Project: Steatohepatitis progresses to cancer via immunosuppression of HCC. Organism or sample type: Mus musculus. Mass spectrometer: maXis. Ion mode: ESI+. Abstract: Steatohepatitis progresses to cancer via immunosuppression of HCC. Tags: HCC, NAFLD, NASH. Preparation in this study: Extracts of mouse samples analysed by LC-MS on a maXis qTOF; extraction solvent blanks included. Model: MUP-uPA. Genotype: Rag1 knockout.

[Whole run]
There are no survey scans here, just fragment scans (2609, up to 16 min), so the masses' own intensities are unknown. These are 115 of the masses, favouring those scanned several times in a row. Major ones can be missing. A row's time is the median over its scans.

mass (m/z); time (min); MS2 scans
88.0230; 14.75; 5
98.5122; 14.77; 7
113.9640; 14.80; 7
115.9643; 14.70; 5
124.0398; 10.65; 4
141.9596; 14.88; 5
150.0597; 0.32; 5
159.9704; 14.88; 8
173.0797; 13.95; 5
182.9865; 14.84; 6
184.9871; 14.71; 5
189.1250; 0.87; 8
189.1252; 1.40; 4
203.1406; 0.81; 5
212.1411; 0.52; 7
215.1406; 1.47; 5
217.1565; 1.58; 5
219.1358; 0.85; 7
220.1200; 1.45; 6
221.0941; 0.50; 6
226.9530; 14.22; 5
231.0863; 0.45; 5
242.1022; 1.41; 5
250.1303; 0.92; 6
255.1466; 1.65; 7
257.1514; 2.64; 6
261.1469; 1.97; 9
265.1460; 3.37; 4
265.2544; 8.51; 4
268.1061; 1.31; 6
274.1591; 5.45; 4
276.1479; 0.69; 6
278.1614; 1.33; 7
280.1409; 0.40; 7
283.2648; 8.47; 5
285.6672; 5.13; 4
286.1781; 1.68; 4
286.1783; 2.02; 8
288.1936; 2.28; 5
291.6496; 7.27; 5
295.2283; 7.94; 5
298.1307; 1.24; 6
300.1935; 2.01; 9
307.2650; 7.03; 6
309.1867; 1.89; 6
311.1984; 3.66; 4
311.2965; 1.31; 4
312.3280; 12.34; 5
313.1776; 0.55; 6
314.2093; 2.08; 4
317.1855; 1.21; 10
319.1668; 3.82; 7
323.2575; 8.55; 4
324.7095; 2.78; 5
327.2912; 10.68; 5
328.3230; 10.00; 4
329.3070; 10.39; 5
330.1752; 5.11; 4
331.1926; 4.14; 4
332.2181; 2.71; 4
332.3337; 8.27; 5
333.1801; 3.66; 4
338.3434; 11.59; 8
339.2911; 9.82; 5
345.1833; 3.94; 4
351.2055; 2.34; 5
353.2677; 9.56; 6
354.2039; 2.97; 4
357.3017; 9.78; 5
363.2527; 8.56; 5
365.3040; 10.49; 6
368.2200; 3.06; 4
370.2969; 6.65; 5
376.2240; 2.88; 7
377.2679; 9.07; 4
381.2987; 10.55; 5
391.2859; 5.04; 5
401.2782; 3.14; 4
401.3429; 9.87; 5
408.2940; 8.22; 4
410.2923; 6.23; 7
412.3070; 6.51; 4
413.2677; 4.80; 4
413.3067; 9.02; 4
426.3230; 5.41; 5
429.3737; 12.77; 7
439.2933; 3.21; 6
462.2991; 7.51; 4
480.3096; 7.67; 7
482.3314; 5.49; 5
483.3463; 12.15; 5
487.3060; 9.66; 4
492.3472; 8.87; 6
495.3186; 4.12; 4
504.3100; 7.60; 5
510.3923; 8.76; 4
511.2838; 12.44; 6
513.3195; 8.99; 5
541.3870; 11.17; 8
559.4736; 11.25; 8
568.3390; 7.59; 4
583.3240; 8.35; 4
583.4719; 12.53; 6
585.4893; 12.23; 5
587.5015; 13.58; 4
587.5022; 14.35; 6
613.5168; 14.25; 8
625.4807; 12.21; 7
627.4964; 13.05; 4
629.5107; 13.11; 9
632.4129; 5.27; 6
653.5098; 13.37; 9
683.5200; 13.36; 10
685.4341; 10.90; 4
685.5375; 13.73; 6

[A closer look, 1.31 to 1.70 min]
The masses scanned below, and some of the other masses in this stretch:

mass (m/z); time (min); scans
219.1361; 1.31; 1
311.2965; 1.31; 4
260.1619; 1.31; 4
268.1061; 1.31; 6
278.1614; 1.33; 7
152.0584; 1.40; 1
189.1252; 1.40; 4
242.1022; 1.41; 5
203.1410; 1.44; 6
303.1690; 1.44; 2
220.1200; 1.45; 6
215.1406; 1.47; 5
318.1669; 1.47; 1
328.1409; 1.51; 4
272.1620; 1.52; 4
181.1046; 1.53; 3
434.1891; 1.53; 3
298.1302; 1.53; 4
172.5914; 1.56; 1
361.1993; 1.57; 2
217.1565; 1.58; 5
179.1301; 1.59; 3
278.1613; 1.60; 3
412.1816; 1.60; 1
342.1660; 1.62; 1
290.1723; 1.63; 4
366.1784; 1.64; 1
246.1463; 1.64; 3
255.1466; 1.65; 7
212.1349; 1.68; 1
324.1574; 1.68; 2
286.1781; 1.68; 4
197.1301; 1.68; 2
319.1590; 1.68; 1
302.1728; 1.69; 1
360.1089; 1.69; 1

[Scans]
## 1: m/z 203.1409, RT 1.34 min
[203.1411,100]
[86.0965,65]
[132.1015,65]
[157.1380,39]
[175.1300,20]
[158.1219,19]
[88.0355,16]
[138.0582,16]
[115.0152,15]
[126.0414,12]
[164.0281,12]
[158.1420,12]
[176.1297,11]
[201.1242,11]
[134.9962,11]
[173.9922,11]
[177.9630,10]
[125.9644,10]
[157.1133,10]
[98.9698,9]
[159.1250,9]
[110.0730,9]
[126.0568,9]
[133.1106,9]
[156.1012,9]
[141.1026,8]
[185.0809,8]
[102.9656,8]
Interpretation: Mass differences fit HCN to 176.1297. Assigned product ions: 176.1297 C8H18NO3+, 156.1012 C8H14NO2+, 141.1026 C7H13N2O+, 132.1015 C6H14NO2+, 126.0568 C6H8NO2+, 86.0965 C5H12N+. Ion C9H19N2O3+, likely [M+H]+ of C9H18N2O3; structure open.

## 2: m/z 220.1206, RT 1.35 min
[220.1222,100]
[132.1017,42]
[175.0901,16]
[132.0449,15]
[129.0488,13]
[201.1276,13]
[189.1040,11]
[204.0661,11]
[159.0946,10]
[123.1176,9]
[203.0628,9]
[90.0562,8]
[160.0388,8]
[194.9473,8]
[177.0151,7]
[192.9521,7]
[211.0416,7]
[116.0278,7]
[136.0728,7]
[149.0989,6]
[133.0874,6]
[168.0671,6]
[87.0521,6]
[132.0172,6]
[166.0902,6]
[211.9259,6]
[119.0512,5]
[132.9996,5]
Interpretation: Mass differences fit 3 H2O to 166.0902. Low-mass fragments fit 90.0562 C3H8NO2+. No confident formula. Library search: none.

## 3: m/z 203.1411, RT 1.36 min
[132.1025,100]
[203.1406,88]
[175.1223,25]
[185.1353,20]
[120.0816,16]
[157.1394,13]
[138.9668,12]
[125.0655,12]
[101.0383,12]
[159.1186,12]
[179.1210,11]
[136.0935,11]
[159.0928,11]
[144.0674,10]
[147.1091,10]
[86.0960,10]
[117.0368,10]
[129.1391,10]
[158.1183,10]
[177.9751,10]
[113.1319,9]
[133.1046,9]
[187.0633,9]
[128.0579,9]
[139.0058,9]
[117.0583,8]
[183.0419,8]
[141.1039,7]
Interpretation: Mass differences fit C3H9N to 144.0674. Ion C9H19N2O3+, likely [M+H]+ of C9H18N2O3; structure open.

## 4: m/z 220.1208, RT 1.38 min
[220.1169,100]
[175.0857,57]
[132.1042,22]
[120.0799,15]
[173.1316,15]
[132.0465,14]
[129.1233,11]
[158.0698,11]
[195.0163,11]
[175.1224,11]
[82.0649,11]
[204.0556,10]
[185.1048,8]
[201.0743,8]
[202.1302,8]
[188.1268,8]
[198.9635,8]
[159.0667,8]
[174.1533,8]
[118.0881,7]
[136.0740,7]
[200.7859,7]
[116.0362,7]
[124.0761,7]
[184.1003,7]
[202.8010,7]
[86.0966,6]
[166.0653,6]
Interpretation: Mass differences fit 2 H2O to 184.1003. Best ion formula, uncertain: C9H18NO5+. A better scan would help confirm this.
Chance of each structure for C9H17NO5 [M+H]+: pantothenic acid, CC(C)(CO)C(O)C(=O)NCCC(=O)O 19%; something else 81%

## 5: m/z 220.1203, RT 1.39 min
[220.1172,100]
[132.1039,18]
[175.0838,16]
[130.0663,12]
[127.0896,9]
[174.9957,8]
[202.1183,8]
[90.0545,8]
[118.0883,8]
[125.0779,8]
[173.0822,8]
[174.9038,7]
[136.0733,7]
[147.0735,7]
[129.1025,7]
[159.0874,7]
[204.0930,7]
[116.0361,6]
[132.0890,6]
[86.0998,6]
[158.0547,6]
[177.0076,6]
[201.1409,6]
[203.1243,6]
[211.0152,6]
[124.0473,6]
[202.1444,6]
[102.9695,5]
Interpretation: Best ion formula, uncertain: C9H18NO5+. A better scan would help confirm this.

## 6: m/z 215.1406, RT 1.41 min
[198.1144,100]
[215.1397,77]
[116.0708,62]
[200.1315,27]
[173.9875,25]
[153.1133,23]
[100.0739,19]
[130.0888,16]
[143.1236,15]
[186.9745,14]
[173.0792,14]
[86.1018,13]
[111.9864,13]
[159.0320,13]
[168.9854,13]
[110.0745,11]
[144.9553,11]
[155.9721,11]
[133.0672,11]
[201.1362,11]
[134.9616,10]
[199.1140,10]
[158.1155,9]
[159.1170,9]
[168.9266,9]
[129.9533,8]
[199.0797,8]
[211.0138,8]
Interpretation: Mass differences fit NH3 to 198.1144. The ion is C10H19N2O3+. A better scan would help confirm this.

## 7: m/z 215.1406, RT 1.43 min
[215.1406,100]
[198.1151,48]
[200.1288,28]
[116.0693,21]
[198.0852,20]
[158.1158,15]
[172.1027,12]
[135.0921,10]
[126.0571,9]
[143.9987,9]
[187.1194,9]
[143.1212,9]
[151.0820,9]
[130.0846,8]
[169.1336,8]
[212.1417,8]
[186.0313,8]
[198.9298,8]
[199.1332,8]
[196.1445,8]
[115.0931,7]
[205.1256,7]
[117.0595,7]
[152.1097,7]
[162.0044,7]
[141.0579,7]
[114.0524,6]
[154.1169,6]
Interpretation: Mass differences fit NH3 to 198.1151, CH2O2 to 169.1336. Assigned product ions: 198.1151 C10H16NO3+, 135.0921 C8H11N2+. Best ion formula, uncertain: C10H19N2O3+.

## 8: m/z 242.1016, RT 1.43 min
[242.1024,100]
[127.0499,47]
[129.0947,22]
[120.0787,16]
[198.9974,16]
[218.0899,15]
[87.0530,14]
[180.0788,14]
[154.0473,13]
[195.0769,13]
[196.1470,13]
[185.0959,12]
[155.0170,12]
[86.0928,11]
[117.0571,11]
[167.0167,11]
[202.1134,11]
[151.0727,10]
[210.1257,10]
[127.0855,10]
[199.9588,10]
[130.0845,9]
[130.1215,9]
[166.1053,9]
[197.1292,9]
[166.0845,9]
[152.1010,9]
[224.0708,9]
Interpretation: Best ion formula, uncertain: C11H16NO5+. A better scan would help confirm this.

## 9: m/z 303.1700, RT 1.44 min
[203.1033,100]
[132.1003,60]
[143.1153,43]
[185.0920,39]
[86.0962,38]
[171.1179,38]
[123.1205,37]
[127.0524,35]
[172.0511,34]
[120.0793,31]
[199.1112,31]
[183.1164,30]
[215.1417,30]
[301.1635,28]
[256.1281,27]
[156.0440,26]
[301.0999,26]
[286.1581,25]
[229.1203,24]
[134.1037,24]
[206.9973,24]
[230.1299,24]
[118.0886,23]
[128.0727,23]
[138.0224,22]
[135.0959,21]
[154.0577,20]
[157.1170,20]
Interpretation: Low-mass fragments fit 118.0886 C5H12NO2+, 86.0962 C5H12N+. Commonly read as 86.0962 (leucine or isoleucine immonium), though other structures fit. No confident formula. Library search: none.

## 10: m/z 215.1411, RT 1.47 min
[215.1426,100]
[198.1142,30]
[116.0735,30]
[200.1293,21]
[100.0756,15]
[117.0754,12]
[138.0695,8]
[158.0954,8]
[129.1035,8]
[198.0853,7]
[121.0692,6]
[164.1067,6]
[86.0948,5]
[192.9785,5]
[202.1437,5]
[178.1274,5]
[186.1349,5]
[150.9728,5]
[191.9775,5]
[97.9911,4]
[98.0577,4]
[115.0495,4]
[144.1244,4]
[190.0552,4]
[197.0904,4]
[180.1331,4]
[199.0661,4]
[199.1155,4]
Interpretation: Mass differences fit NH3 to 198.1142. The ion is C10H19N2O3+. A better scan would help confirm this.

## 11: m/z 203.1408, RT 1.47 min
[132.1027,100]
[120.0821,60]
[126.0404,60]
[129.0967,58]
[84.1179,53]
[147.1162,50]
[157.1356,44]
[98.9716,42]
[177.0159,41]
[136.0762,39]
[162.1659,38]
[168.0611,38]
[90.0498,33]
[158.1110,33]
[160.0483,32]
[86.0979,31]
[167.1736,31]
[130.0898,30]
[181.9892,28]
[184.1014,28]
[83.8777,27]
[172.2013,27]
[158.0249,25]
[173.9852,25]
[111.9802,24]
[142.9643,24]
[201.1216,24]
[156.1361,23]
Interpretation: Mass differences fit CH2O2 to 157.1356. Low-mass fragments fit 86.0979 C5H12N+. Commonly read as 86.0979 (leucine or isoleucine immonium), though other structures fit. No confident formula. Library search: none.

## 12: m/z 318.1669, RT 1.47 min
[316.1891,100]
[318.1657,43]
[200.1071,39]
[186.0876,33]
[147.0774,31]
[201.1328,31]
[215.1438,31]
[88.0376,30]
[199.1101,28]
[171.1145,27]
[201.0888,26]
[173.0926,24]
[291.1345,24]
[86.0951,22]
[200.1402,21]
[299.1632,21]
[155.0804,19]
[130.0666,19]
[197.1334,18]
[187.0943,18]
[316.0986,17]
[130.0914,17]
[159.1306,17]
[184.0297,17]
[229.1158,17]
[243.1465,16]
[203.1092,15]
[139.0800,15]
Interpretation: The ion is C13H24N3O6+. A better scan would help confirm this.

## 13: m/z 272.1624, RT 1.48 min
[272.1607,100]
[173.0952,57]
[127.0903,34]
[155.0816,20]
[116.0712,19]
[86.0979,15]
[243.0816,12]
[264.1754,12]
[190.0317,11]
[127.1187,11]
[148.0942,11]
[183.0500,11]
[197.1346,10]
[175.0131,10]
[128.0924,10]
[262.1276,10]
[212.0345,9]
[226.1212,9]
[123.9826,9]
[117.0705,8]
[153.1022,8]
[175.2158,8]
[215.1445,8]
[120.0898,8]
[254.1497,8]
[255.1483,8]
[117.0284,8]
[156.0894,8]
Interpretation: Mass differences fit C2H6O to 226.1212. Ion C12H22N3O4+, likely [M+H]+ of C12H21N3O4; structure open. A better scan would help confirm this.
Chance of each structure for C12H21N3O4 [M+H]+: Gly-Pro-Val, CC(C)C(NC(=O)C1CCCN1C(=O)CN)C(=O)O 15%; something else 85%

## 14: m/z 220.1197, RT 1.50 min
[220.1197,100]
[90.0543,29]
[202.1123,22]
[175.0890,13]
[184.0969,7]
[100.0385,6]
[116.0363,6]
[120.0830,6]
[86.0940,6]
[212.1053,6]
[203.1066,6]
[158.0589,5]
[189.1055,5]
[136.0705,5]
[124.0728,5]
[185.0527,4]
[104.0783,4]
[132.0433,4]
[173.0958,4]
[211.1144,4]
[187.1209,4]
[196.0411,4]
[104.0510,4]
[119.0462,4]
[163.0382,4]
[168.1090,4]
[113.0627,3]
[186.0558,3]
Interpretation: Tentatively pantothenic acid, CC(C)(CO)C(O)C(=O)NCCC(=O)O (C9H17NO5, [M+H]+).

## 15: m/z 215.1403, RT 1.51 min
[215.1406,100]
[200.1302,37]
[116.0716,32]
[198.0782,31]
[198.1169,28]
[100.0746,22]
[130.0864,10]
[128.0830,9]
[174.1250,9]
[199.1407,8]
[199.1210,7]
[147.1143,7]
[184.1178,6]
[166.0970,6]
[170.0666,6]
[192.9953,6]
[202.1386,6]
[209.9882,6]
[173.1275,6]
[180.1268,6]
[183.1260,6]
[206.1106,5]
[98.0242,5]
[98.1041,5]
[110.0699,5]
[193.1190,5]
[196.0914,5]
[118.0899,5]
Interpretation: Best ion formula, uncertain: C10H19N2O3+. A better scan would help confirm this.

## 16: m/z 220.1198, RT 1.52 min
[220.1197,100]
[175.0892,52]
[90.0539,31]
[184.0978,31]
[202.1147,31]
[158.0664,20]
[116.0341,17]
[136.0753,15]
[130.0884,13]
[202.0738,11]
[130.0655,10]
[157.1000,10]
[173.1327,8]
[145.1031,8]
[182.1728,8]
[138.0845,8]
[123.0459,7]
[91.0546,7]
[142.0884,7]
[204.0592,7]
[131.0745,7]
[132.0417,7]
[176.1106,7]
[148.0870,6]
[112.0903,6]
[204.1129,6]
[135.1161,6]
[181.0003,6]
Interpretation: Mass differences fit 2 H2O to 184.0978. Best ion formula, uncertain: C9H18NO5+.

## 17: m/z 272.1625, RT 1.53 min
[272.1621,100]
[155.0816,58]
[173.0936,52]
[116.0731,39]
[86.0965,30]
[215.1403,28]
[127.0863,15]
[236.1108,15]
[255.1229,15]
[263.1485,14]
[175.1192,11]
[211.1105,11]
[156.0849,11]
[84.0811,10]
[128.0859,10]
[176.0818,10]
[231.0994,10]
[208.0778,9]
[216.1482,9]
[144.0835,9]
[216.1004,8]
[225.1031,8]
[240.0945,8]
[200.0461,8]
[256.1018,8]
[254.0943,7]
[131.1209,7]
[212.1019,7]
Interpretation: Mass differences fit C4H8 to 216.1004. Ion C12H22N3O4+, likely [M+H]+ of C12H21N3O4; structure open. A better scan would help confirm this.

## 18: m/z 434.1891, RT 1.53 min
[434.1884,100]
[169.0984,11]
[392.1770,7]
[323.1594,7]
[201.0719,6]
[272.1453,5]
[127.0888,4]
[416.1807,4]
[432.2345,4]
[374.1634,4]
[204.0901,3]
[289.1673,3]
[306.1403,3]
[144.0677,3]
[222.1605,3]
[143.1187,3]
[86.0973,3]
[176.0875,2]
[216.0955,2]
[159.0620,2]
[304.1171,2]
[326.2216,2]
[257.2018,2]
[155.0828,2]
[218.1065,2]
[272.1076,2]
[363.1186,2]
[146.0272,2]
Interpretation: Mass differences fit H2O to 416.1807, C2H2O to 392.1770. Ion C17H32N5O4S2+, likely [M+H]+ of C17H31N5O4S2; structure open. A better scan would help confirm this.

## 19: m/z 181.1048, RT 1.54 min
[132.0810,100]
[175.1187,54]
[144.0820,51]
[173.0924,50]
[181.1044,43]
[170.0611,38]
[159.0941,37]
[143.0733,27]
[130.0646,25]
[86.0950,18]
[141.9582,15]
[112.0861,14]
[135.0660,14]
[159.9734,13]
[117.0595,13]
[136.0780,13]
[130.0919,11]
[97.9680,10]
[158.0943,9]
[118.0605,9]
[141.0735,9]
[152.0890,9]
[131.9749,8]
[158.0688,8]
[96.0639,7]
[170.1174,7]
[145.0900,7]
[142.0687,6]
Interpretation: Low-mass fragments fit 86.0950 C5H12N+. Commonly read as 86.0950 (leucine or isoleucine immonium), though other structures fit. No confident formula. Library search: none.

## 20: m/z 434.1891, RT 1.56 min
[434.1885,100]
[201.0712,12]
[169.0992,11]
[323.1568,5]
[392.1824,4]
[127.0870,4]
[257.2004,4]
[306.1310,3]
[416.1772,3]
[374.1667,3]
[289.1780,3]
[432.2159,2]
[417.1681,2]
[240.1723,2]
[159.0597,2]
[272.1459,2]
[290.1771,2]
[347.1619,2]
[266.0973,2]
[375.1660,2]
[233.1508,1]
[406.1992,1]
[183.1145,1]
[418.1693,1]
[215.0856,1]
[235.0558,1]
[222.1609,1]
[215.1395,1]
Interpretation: Mass differences fit H2O to 416.1772, C2H2O to 392.1824, C2H4O2 to 374.1667. Ion C17H32N5O4S2+, likely [M+H]+ of C17H31N5O4S2; structure open. A better scan would help confirm this.

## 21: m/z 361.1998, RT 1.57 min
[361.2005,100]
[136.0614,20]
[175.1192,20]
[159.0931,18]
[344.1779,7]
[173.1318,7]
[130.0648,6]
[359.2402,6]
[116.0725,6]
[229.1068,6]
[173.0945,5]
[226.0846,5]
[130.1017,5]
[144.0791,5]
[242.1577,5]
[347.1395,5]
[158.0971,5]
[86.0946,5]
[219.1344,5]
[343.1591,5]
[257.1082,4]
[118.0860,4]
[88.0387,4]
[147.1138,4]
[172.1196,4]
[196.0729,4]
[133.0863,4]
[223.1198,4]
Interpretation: Fragments: 175.1192 C6H15N4O2+, 173.1318 C13H17+, 159.0931 C10H11N2+, 136.0614 C5H6N5+, 130.0648 C9H8N+, 116.0725 C5H10NO2+. Ion C17H25N6O3+, likely [M+H]+ of C17H24N6O3; structure open.
Chance of each structure for C17H24N6O3 [M+H]+: tryptophylarginine, NC(N)=NCCCC(NC(=O)C(N)Cc1c[nH]c2ccccc12)C(=O)O 38%; N=C(N)NCCCC(N)C(=O)NC(Cc1c[nH]c2ccccc12)C(=O)O 6%; NC(N)=NCCCC(N)C(=O)OC(=O)C(N)Cc1c[nH]c2ccccc12 5%; something else 51%

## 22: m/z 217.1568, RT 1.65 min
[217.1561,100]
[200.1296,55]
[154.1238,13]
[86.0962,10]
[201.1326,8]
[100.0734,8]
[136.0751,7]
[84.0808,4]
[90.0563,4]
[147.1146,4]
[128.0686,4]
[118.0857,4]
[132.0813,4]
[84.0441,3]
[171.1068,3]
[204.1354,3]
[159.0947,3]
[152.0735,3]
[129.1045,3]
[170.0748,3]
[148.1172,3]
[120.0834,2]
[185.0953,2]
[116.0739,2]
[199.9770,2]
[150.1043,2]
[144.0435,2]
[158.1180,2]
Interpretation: Mass differences fit NH3 to 200.1296. Assigned ions: 200.1296 C10H18NO3+, 154.1238 C9H16NO+, 86.0962 C5H12N+. Ion C10H21N2O3+, likely [M+H]+ of C10H20N2O3; structure open. Class: Carboxylic acids and derivatives.

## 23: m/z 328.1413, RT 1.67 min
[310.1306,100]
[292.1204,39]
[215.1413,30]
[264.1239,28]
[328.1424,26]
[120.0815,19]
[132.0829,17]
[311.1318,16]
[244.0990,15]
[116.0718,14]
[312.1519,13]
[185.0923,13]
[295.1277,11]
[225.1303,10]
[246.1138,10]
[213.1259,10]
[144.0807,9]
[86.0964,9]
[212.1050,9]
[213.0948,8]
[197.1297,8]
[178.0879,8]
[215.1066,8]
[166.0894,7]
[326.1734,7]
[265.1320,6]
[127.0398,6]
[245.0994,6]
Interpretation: Mass differences fit H2O to 310.1306, 2 H2O to 292.1204, CH2O2 + H2O to 264.1239. Ion C15H22NO7+, likely [M+H]+ of C15H21NO7; structure open.
Chance of each structure for C15H21NO7 [M+H]+: O=CC(NC(Cc1ccccc1)C(=O)O)C(O)C(O)C(O)CO 11%; something else 89%

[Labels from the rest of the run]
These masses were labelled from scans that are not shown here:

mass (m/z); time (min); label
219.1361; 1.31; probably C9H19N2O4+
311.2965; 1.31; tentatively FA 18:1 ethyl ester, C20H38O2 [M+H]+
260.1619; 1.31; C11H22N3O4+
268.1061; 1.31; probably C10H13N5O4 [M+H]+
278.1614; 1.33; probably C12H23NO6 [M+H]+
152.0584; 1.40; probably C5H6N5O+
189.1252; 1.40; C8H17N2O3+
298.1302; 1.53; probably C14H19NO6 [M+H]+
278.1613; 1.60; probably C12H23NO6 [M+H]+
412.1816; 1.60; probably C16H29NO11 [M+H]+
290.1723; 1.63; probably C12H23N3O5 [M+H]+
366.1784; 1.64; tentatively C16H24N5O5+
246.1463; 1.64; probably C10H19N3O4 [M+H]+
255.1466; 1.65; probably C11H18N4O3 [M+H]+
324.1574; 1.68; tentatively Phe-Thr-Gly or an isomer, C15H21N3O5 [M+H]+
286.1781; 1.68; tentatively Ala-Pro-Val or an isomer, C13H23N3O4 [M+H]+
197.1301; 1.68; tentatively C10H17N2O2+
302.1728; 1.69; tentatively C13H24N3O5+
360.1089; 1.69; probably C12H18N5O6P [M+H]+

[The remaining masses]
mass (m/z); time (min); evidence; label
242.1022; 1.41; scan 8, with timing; tentatively C11H16NO5+, though it may just be [M+Na]+ of the molecule that gives 220.1200 (tentatively pantothenic acid)
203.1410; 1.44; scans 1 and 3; probably C9H18N2O3 [M+H]+
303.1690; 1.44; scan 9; no label
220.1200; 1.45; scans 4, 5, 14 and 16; tentatively pantothenic acid, C9H17NO5 [M+H]+
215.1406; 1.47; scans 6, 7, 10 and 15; probably C10H19N2O3+
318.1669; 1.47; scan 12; probably C13H24N3O6+
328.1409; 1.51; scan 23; probably C15H21NO7 [M+H]+
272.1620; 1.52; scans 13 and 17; probably C12H21N3O4 [M+H]+
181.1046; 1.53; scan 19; no label
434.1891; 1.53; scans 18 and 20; probably C17H31N5O4S2 [M+H]+
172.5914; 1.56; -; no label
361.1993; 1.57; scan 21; probably C17H24N6O3 [M+H]+
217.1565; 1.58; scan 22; probably C10H20N2O3 [M+H]+
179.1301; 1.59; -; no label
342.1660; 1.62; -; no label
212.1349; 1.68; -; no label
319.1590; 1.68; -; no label